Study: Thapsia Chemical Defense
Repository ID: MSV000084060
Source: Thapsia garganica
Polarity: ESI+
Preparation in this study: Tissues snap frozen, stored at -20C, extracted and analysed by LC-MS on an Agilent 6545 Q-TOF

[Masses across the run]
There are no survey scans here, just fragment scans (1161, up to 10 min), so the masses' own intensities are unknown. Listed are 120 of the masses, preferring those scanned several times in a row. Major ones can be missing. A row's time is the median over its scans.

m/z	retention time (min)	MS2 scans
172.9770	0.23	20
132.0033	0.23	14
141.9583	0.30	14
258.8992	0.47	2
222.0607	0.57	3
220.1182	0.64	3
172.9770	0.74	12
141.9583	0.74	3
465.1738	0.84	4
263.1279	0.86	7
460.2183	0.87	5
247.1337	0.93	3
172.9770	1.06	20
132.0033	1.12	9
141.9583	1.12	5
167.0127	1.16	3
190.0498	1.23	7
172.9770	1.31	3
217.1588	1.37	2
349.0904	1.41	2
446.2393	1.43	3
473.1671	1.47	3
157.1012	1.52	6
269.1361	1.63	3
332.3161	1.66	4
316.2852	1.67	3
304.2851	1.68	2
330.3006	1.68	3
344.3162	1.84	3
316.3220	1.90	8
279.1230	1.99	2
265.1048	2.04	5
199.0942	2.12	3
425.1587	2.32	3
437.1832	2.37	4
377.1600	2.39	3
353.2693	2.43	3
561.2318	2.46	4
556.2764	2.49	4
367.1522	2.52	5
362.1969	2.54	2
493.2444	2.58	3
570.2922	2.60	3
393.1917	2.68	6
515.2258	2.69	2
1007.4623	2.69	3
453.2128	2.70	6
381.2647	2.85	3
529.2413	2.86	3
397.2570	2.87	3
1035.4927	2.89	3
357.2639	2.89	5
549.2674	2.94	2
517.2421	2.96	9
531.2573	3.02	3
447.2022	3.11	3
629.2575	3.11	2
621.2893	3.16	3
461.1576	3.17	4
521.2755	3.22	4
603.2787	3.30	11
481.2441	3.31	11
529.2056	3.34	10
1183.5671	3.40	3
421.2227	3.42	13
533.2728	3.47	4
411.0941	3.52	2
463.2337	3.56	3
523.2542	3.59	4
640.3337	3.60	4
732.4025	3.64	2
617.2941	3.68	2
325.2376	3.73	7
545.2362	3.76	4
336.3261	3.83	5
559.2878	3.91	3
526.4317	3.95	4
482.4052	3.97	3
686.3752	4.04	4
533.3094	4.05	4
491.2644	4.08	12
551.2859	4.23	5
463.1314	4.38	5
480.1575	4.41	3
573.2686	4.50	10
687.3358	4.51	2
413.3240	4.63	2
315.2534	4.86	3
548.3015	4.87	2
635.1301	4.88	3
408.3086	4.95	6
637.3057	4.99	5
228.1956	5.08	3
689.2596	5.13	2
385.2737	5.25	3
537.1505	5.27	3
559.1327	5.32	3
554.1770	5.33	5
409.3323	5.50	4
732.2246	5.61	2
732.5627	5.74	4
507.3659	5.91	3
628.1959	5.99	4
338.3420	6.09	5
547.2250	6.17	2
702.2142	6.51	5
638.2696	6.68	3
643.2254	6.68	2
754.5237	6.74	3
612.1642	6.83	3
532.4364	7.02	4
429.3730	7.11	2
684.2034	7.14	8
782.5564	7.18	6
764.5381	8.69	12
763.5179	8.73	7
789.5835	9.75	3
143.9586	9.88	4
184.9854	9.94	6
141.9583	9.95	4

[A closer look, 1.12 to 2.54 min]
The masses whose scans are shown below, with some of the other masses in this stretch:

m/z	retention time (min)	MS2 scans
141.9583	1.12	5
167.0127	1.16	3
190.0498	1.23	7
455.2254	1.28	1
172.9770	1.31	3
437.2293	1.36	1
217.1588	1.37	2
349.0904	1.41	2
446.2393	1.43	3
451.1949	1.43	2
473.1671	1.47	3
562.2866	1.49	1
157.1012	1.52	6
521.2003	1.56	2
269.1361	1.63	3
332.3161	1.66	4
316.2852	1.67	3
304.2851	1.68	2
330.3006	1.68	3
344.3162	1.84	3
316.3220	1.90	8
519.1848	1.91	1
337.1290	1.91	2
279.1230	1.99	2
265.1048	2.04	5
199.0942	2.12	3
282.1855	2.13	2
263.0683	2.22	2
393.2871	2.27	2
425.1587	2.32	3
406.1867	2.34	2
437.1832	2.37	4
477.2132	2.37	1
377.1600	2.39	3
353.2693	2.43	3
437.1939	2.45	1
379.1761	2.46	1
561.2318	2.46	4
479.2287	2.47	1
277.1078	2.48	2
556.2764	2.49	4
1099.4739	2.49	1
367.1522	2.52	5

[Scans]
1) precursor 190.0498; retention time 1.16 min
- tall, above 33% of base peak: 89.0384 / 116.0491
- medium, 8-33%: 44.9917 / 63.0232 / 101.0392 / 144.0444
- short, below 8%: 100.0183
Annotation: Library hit: Kynurenic acid; C10H7NO3; [M+H]+; O=C(O)c1cc(=O)c2ccccc2[nH]1.
Assigned peaks:
- m/z 63.0232 C5H3+
- m/z 89.0384 C7H5+
- m/z 101.0392 C8H5+
- m/z 116.0491 C8H6N+
- m/z 144.0444 C9H6NO+

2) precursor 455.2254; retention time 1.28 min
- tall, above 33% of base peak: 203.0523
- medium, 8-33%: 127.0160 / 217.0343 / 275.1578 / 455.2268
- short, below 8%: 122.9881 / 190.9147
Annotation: Ion formula probably C21H36NaO9+.
Assigned peaks:
- m/z 203.0523 C6H12NaO6+
- m/z 217.0343 C8H9O7+
- m/z 455.2268 C21H36NaO9+ (precursor)

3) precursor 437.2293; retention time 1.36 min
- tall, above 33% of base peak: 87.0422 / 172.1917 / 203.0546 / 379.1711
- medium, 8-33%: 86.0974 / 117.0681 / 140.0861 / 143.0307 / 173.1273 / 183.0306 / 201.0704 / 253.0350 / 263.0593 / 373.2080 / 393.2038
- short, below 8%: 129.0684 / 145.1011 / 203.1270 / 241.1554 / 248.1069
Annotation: Fragments with one fitting formula: 145.1011 C11H13+, 86.0974 C5H12N+. Often a marker: 86.0974 (leucine or isoleucine immonium); isomers are possible.

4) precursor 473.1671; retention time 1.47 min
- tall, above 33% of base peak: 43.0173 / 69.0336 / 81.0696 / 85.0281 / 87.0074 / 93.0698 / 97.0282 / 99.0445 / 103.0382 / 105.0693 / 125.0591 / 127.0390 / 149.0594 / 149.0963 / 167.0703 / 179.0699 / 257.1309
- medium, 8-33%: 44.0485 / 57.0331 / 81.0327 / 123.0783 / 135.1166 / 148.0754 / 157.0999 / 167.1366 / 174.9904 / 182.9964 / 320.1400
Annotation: Likely formula C21H28O12 ([M+H]+, ion C21H29O12+). This scan alone may not settle the call.
Assigned peaks:
- m/z 43.0173 C2H3O+
- m/z 57.0331 C3H5O+
- m/z 69.0336 C4H5O+
- m/z 81.0327 C5H5O+
- m/z 81.0696 C6H9+
- m/z 85.0281 C4H5O2+
- m/z 87.0074 C3H3O3+
- m/z 93.0698 C7H9+
- m/z 97.0282 C5H5O2+
- m/z 99.0445 C5H7O2+
- m/z 103.0382 C4H7O3+
- m/z 105.0693 C8H9+
- m/z 125.0591 C7H9O2+
- m/z 127.0390 C6H7O3+
- m/z 135.1166 C10H15+
- m/z 149.0594 C9H9O2+
- m/z 149.0963 C10H13O+
- m/z 157.0999 C12H13+
- m/z 167.0703 C9H11O3+
- m/z 179.0699 C10H11O3+
- m/z 257.1309 C20H17+

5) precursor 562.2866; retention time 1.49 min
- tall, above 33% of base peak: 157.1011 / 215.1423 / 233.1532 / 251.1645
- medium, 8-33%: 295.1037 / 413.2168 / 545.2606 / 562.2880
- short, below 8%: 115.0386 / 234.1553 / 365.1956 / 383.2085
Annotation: Ion formula probably C26H44NO12+.
Structure candidates for C26H40O12 [M+NH4]+, most likely first:
- CC1=CC(=O)C=C(CO)C12CCC(C(C)(C)OC1OC(COC3OCC(O)(CO)C3O)C(O)C(O)C1O)C2 0.10
- none of these 0.90
Assigned peaks:
- m/z 115.0386 C5H7O3+
- m/z 157.1011 C12H13+
- m/z 215.1423 C15H19O+
- m/z 233.1532 C15H21O2+
- m/z 251.1645 C15H23O3+
- m/z 365.1956 C20H29O6+
- m/z 413.2168 C21H33O8+
- m/z 545.2606 C26H41O12+
- m/z 562.2880 C26H44NO12+ (precursor)

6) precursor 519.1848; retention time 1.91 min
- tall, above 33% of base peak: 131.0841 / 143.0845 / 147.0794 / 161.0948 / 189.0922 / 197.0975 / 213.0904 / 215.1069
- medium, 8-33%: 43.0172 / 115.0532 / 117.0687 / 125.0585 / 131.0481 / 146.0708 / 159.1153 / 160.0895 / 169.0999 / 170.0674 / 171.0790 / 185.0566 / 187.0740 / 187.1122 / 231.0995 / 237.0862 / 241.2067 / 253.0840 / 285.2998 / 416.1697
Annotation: Ion formula probably C26H31O11+.
Assigned peaks:
- m/z 43.0172 C2H3O+
- m/z 115.0532 C9H7+
- m/z 117.0687 C9H9+
- m/z 125.0585 C7H9O2+
- m/z 131.0481 C9H7O+
- m/z 131.0841 C10H11+
- m/z 143.0845 C11H11+
- m/z 147.0794 C10H11O+
- m/z 159.1153 C12H15+
- m/z 161.0948 C11H13O+
- m/z 169.0999 C13H13+
- m/z 171.0790 C12H11O+
- m/z 187.0740 C12H11O2+
- m/z 187.1122 C13H15O+
- m/z 213.0904 C14H13O2+
- m/z 215.1069 C14H15O2+
- m/z 231.0995 C14H15O3+
- m/z 253.0840 C16H13O3+

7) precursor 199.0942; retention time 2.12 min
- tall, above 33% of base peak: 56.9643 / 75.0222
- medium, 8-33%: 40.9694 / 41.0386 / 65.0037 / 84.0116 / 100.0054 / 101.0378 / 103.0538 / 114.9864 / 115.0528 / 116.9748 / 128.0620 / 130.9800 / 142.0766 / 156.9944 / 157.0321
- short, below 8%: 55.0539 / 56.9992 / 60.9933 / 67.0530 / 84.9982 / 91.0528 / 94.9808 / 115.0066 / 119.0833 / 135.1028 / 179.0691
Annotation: Fragments with one fitting formula: 55.0539 C4H7+, 41.0386 C3H5+.

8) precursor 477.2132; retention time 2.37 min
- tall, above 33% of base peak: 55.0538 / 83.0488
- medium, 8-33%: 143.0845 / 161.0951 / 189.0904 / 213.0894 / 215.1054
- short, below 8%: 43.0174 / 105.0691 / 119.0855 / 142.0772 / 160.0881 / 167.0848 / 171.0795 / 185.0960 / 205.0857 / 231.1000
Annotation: Ion formula probably C25H33O9+.
Assigned peaks:
- m/z 43.0174 C2H3O+
- m/z 55.0538 C4H7+
- m/z 83.0488 C5H7O+
- m/z 105.0691 C8H9+
- m/z 119.0855 C9H11+
- m/z 143.0845 C11H11+
- m/z 161.0951 C11H13O+
- m/z 167.0848 C13H11+
- m/z 171.0795 C12H11O+
- m/z 185.0960 C13H13O+
- m/z 189.0904 C12H13O2+
- m/z 205.0857 C12H13O3+
- m/z 213.0894 C14H13O2+
- m/z 215.1054 C14H15O2+
- m/z 231.1000 C14H15O3+

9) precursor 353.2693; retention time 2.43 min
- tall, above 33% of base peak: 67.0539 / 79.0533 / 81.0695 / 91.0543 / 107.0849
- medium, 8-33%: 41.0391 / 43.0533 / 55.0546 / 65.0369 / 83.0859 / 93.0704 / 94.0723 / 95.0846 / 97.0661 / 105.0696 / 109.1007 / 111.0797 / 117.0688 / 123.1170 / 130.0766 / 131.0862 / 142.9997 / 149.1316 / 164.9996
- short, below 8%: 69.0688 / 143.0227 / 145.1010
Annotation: Probably MG 18:3, C21H36O4, as [M+H]+.
Assigned peaks:
- m/z 41.0391 C3H5+
- m/z 43.0533 C3H7+
- m/z 55.0546 C4H7+
- m/z 67.0539 C5H7+
- m/z 69.0688 C5H9+
- m/z 79.0533 C6H7+
- m/z 81.0695 C6H9+
- m/z 83.0859 C6H11+
- m/z 91.0543 C7H7+
- m/z 93.0704 C7H9+
- m/z 95.0846 C7H11+
- m/z 105.0696 C8H9+
- m/z 107.0849 C8H11+
- m/z 109.1007 C8H13+
- m/z 111.0797 C7H11O+
- m/z 117.0688 C9H9+
- m/z 123.1170 C9H15+
- m/z 130.0766 C10H10+•
- m/z 131.0862 C10H11+
- m/z 145.1010 C11H13+
- m/z 149.1316 C11H17+

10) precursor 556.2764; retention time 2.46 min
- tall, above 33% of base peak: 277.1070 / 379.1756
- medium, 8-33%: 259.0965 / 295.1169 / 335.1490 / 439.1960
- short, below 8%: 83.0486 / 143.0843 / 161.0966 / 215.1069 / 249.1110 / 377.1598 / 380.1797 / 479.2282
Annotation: Tentative formulas, best first: C27H42NO11+ 0.27.

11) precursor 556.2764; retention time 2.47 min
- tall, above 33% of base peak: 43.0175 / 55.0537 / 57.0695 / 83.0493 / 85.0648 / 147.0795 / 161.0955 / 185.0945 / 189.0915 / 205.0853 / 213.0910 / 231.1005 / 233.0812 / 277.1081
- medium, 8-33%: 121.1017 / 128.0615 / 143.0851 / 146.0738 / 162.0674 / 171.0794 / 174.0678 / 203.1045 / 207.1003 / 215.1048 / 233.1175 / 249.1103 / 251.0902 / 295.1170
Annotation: Ion formula probably C27H42NO11+.
Assigned peaks:
- m/z 43.0175 C2H3O+
- m/z 55.0537 C4H7+
- m/z 57.0695 C4H9+
- m/z 83.0493 C5H7O+
- m/z 85.0648 C5H9O+
- m/z 121.1017 C9H13+
- m/z 128.0615 C10H8+•
- m/z 143.0851 C11H11+
- m/z 147.0795 C10H11O+
- m/z 161.0955 C11H13O+
- m/z 162.0674 C10H10O2+•
- m/z 171.0794 C12H11O+
- m/z 174.0678 C11H10O2+•
- m/z 185.0945 C13H13O+
- m/z 189.0915 C12H13O2+
- m/z 205.0853 C12H13O3+
- m/z 207.1003 C12H15O3+
- m/z 213.0910 C14H13O2+
- m/z 215.1048 C14H15O2+
- m/z 231.1005 C14H15O3+
- m/z 233.0812 C13H13O4+
- m/z 233.1175 C14H17O3+
- m/z 249.1103 C14H17O4+
- m/z 251.0902 C13H15O5+
- m/z 277.1081 C15H17O5+
- m/z 295.1170 C15H19O6+

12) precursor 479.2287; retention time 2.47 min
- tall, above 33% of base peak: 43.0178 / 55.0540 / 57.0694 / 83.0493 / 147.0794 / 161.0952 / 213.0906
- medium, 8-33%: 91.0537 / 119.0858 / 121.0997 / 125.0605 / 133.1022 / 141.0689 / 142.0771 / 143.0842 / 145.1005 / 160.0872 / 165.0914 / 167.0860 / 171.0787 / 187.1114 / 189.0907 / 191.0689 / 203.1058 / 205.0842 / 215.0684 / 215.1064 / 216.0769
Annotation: Ion formula probably C25H35O9+.
Assigned peaks:
- m/z 43.0178 C2H3O+
- m/z 55.0540 C4H7+
- m/z 57.0694 C4H9+
- m/z 83.0493 C5H7O+
- m/z 91.0537 C7H7+
- m/z 119.0858 C9H11+
- m/z 121.0997 C9H13+
- m/z 125.0605 C7H9O2+
- m/z 141.0689 C11H9+
- m/z 142.0771 C11H10+•
- m/z 143.0842 C11H11+
- m/z 145.1005 C11H13+
- m/z 147.0794 C10H11O+
- m/z 160.0872 C11H12O+•
- m/z 161.0952 C11H13O+
- m/z 165.0914 C10H13O2+
- m/z 167.0860 C13H11+
- m/z 171.0787 C12H11O+
- m/z 187.1114 C13H15O+
- m/z 189.0907 C12H13O2+
- m/z 191.0689 C11H11O3+
- m/z 203.1058 C13H15O2+
- m/z 205.0842 C12H13O3+
- m/z 213.0906 C14H13O2+
- m/z 215.0684 C13H11O3+
- m/z 215.1064 C14H15O2+
- m/z 216.0769 C13H12O3+•

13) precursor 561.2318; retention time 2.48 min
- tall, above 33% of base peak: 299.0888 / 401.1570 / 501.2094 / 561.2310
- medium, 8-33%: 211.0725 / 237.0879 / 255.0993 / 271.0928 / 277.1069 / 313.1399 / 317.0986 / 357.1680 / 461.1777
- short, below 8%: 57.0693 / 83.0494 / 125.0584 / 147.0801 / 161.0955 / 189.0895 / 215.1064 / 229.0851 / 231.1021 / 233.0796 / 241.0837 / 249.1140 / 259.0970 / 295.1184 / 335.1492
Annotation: [M+Na]+ of C27H38O11; a weak lead is CC=C(C)C(=O)OC1C(C)=C2C(C1OC(=O)CC(C)C)C(C)(OC(C)=O)CC(O)C1(O)C2OC(=O)C1(C)O or something close to it.
Structure candidates for C27H38O11 [M+Na]+, most likely first:
- CC=C(C)C(=O)OC1C(C)=C2C(C1OC(=O)CC(C)C)C(C)(OC(C)=O)CC(O)C1(O)C2OC(=O)C1(C)O 0.18
- none of these 0.82
Assigned peaks:
- m/z 57.0693 C4H9+
- m/z 83.0494 C5H7O+
- m/z 125.0584 C7H9O2+
- m/z 147.0801 C10H11O+
- m/z 161.0955 C11H13O+
- m/z 211.0725 C12H12NaO2+
- m/z 215.1064 C14H15O2+
- m/z 229.0851 C14H13O3+
- m/z 231.1021 C14H15O3+
- m/z 233.0796 C13H13O4+
- m/z 237.0879 C14H14NaO2+
- m/z 259.0970 C15H15O4+
- m/z 271.0928 C14H16NaO4+
- m/z 277.1069 C15H17O5+
- m/z 295.1184 C15H19O6+
- m/z 313.1399 C17H22NaO4+
- m/z 317.0986 C15H18NaO6+
- m/z 335.1492 C18H23O6+
- m/z 561.2310 C27H38NaO11+ (precursor)

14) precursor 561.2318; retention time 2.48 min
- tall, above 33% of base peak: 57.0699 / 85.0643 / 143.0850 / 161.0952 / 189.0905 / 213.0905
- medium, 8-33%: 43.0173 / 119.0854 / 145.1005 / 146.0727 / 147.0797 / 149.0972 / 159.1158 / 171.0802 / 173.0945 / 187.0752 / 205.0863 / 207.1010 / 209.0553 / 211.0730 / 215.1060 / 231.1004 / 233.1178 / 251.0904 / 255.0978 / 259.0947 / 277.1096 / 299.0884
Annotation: Ion formula probably C29H37O11+. This scan alone may not settle the call.
Assigned peaks:
- m/z 43.0173 C2H3O+
- m/z 57.0699 C4H9+
- m/z 85.0643 C5H9O+
- m/z 119.0854 C9H11+
- m/z 143.0850 C11H11+
- m/z 145.1005 C11H13+
- m/z 146.0727 C10H10O+•
- m/z 147.0797 C10H11O+
- m/z 159.1158 C12H15+
- m/z 161.0952 C11H13O+
- m/z 171.0802 C12H11O+
- m/z 173.0945 C12H13O+
- m/z 187.0752 C12H11O2+
- m/z 189.0905 C12H13O2+
- m/z 205.0863 C12H13O3+
- m/z 207.1010 C12H15O3+
- m/z 213.0905 C14H13O2+
- m/z 215.1060 C14H15O2+
- m/z 231.1004 C14H15O3+
- m/z 233.1178 C14H17O3+
- m/z 251.0904 C13H15O5+
- m/z 259.0947 C15H15O4+
- m/z 299.0884 C17H15O5+

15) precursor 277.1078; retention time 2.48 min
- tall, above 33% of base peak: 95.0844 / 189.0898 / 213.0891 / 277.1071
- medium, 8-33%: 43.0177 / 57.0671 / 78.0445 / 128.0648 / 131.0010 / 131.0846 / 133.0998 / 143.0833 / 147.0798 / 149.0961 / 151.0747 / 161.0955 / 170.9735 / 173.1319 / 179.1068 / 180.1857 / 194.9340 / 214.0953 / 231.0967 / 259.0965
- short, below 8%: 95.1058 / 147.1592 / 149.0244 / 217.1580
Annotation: Likely formula C15H16O5 ([M+H]+, ion C15H17O5+).
Assigned peaks:
- m/z 43.0177 C2H3O+
- m/z 95.0844 C7H11+
- m/z 131.0846 C10H11+
- m/z 133.0998 C10H13+
- m/z 147.0798 C10H11O+
- m/z 149.0961 C10H13O+
- m/z 151.0747 C9H11O2+
- m/z 161.0955 C11H13O+
- m/z 179.1068 C11H15O2+
- m/z 189.0898 C12H13O2+
- m/z 213.0891 C14H13O2+
- m/z 259.0965 C15H15O4+
- m/z 277.1071 C15H17O5+ (precursor)

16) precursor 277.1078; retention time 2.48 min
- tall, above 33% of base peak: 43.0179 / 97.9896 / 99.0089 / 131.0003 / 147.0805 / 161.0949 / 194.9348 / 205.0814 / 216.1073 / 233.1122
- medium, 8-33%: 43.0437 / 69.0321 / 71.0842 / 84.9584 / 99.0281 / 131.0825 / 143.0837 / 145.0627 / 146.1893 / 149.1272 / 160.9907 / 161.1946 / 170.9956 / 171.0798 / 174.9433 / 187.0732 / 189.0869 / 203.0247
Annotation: Ion formula probably C15H17O5+. Much of the strong signal is not assigned to this ion.

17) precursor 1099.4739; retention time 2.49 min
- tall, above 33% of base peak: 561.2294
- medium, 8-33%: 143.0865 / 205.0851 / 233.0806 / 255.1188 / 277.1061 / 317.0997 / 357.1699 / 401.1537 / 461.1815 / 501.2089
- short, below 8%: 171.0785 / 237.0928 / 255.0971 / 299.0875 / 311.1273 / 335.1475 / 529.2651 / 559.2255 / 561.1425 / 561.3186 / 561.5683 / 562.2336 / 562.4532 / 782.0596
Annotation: Appears at about the same time as scan 13, and the two masses fit one molecule, C27H38O11, as [M+Na]+ there and [2M+Na]+ here. The ion is then C54H76NaO22+.

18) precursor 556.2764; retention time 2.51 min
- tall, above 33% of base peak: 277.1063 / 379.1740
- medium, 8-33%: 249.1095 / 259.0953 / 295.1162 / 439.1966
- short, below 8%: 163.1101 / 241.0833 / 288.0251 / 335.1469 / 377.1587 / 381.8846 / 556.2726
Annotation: Elutes with scan 13, and the two masses fit one molecule, C27H38O11, as [M+Na]+ there and [M+NH4]+ here. So this ion is probably C27H42NO11+.
Assigned peaks:
- m/z 163.1101 C11H15O+
- m/z 259.0953 C15H15O4+
- m/z 277.1063 C15H17O5+
- m/z 295.1162 C15H19O6+
- m/z 335.1469 C18H23O6+
- m/z 377.1587 C20H25O7+
- m/z 379.1740 C20H27O7+
- m/z 439.1966 C22H31O9+
- m/z 556.2726 C27H42NO11+ (precursor)

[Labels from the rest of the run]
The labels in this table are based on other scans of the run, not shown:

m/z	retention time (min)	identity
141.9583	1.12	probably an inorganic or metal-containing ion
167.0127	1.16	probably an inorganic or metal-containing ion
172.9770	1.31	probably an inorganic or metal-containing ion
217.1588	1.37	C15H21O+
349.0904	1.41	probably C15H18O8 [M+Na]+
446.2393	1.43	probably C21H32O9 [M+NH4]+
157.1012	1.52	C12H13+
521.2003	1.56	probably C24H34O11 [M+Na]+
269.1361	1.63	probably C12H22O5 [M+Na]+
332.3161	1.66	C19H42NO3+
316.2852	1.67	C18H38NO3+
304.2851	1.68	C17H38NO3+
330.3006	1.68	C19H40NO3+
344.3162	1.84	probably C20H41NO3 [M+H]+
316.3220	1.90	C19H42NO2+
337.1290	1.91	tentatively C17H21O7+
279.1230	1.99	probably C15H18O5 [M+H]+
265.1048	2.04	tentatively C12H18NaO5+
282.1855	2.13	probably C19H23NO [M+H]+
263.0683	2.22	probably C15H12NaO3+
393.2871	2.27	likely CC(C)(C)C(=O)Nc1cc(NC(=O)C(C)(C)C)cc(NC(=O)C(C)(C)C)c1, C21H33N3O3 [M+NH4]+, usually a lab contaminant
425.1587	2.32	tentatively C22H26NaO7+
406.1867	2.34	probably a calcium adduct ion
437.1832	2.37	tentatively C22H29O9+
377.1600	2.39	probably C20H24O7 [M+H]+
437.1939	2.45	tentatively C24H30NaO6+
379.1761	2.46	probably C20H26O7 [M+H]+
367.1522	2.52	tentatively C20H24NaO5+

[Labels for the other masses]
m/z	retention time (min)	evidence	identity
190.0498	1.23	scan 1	putatively Kynurenic acid, C10H7NO3 [M+H]+
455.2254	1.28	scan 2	tentatively C21H36NaO9+
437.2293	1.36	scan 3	unlabelled
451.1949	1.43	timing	probably [M+Na]+ of the molecule that gives 446.2393 (C21H32O9)
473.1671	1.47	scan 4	probably C21H28O12 [M+H]+
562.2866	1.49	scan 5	tentatively C26H44NO12+
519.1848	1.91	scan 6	tentatively C26H31O11+
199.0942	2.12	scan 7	unlabelled
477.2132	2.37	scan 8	tentatively C25H33O9+
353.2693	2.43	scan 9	likely MG 18:3, C21H36O4 [M+H]+
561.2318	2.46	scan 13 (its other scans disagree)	tentatively CC=C(C)C(=O)OC1C(C)=C2C(C1OC(=O)CC(C)C)C(C)(OC(C)=O)CC(O)C1(O)C2OC(=O)C1(C)O or an isomer, C27H38O11 [M+Na]+
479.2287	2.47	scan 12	tentatively C25H35O9+
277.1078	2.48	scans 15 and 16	probably C15H16O5 [M+H]+
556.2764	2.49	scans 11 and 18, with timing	probably [M+NH4]+ of the molecule that gives 561.2318 (C27H38O11)
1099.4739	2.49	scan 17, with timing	probably [2M+Na]+ of the molecule that gives 561.2318 (C27H38O11)

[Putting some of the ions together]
- At 1.43 min, 2 masses probably come from one molecule, C21H32O9: 446.2393 [M+NH4]+ and 451.1949 [M+Na]+.
- At 2.46 min, 3 masses probably come from one molecule, tentatively CC=C(C)C(=O)OC1C(C)=C2C(C1OC(=O)CC(C)C)C(C)(OC(C)=O)CC(O)C1(O)C2OC(=O)C1(C)O or an isomer (C27H38O11): 561.2318 [M+Na]+, 556.2764 [M+NH4]+ and 1099.4739 [2M+Na]+.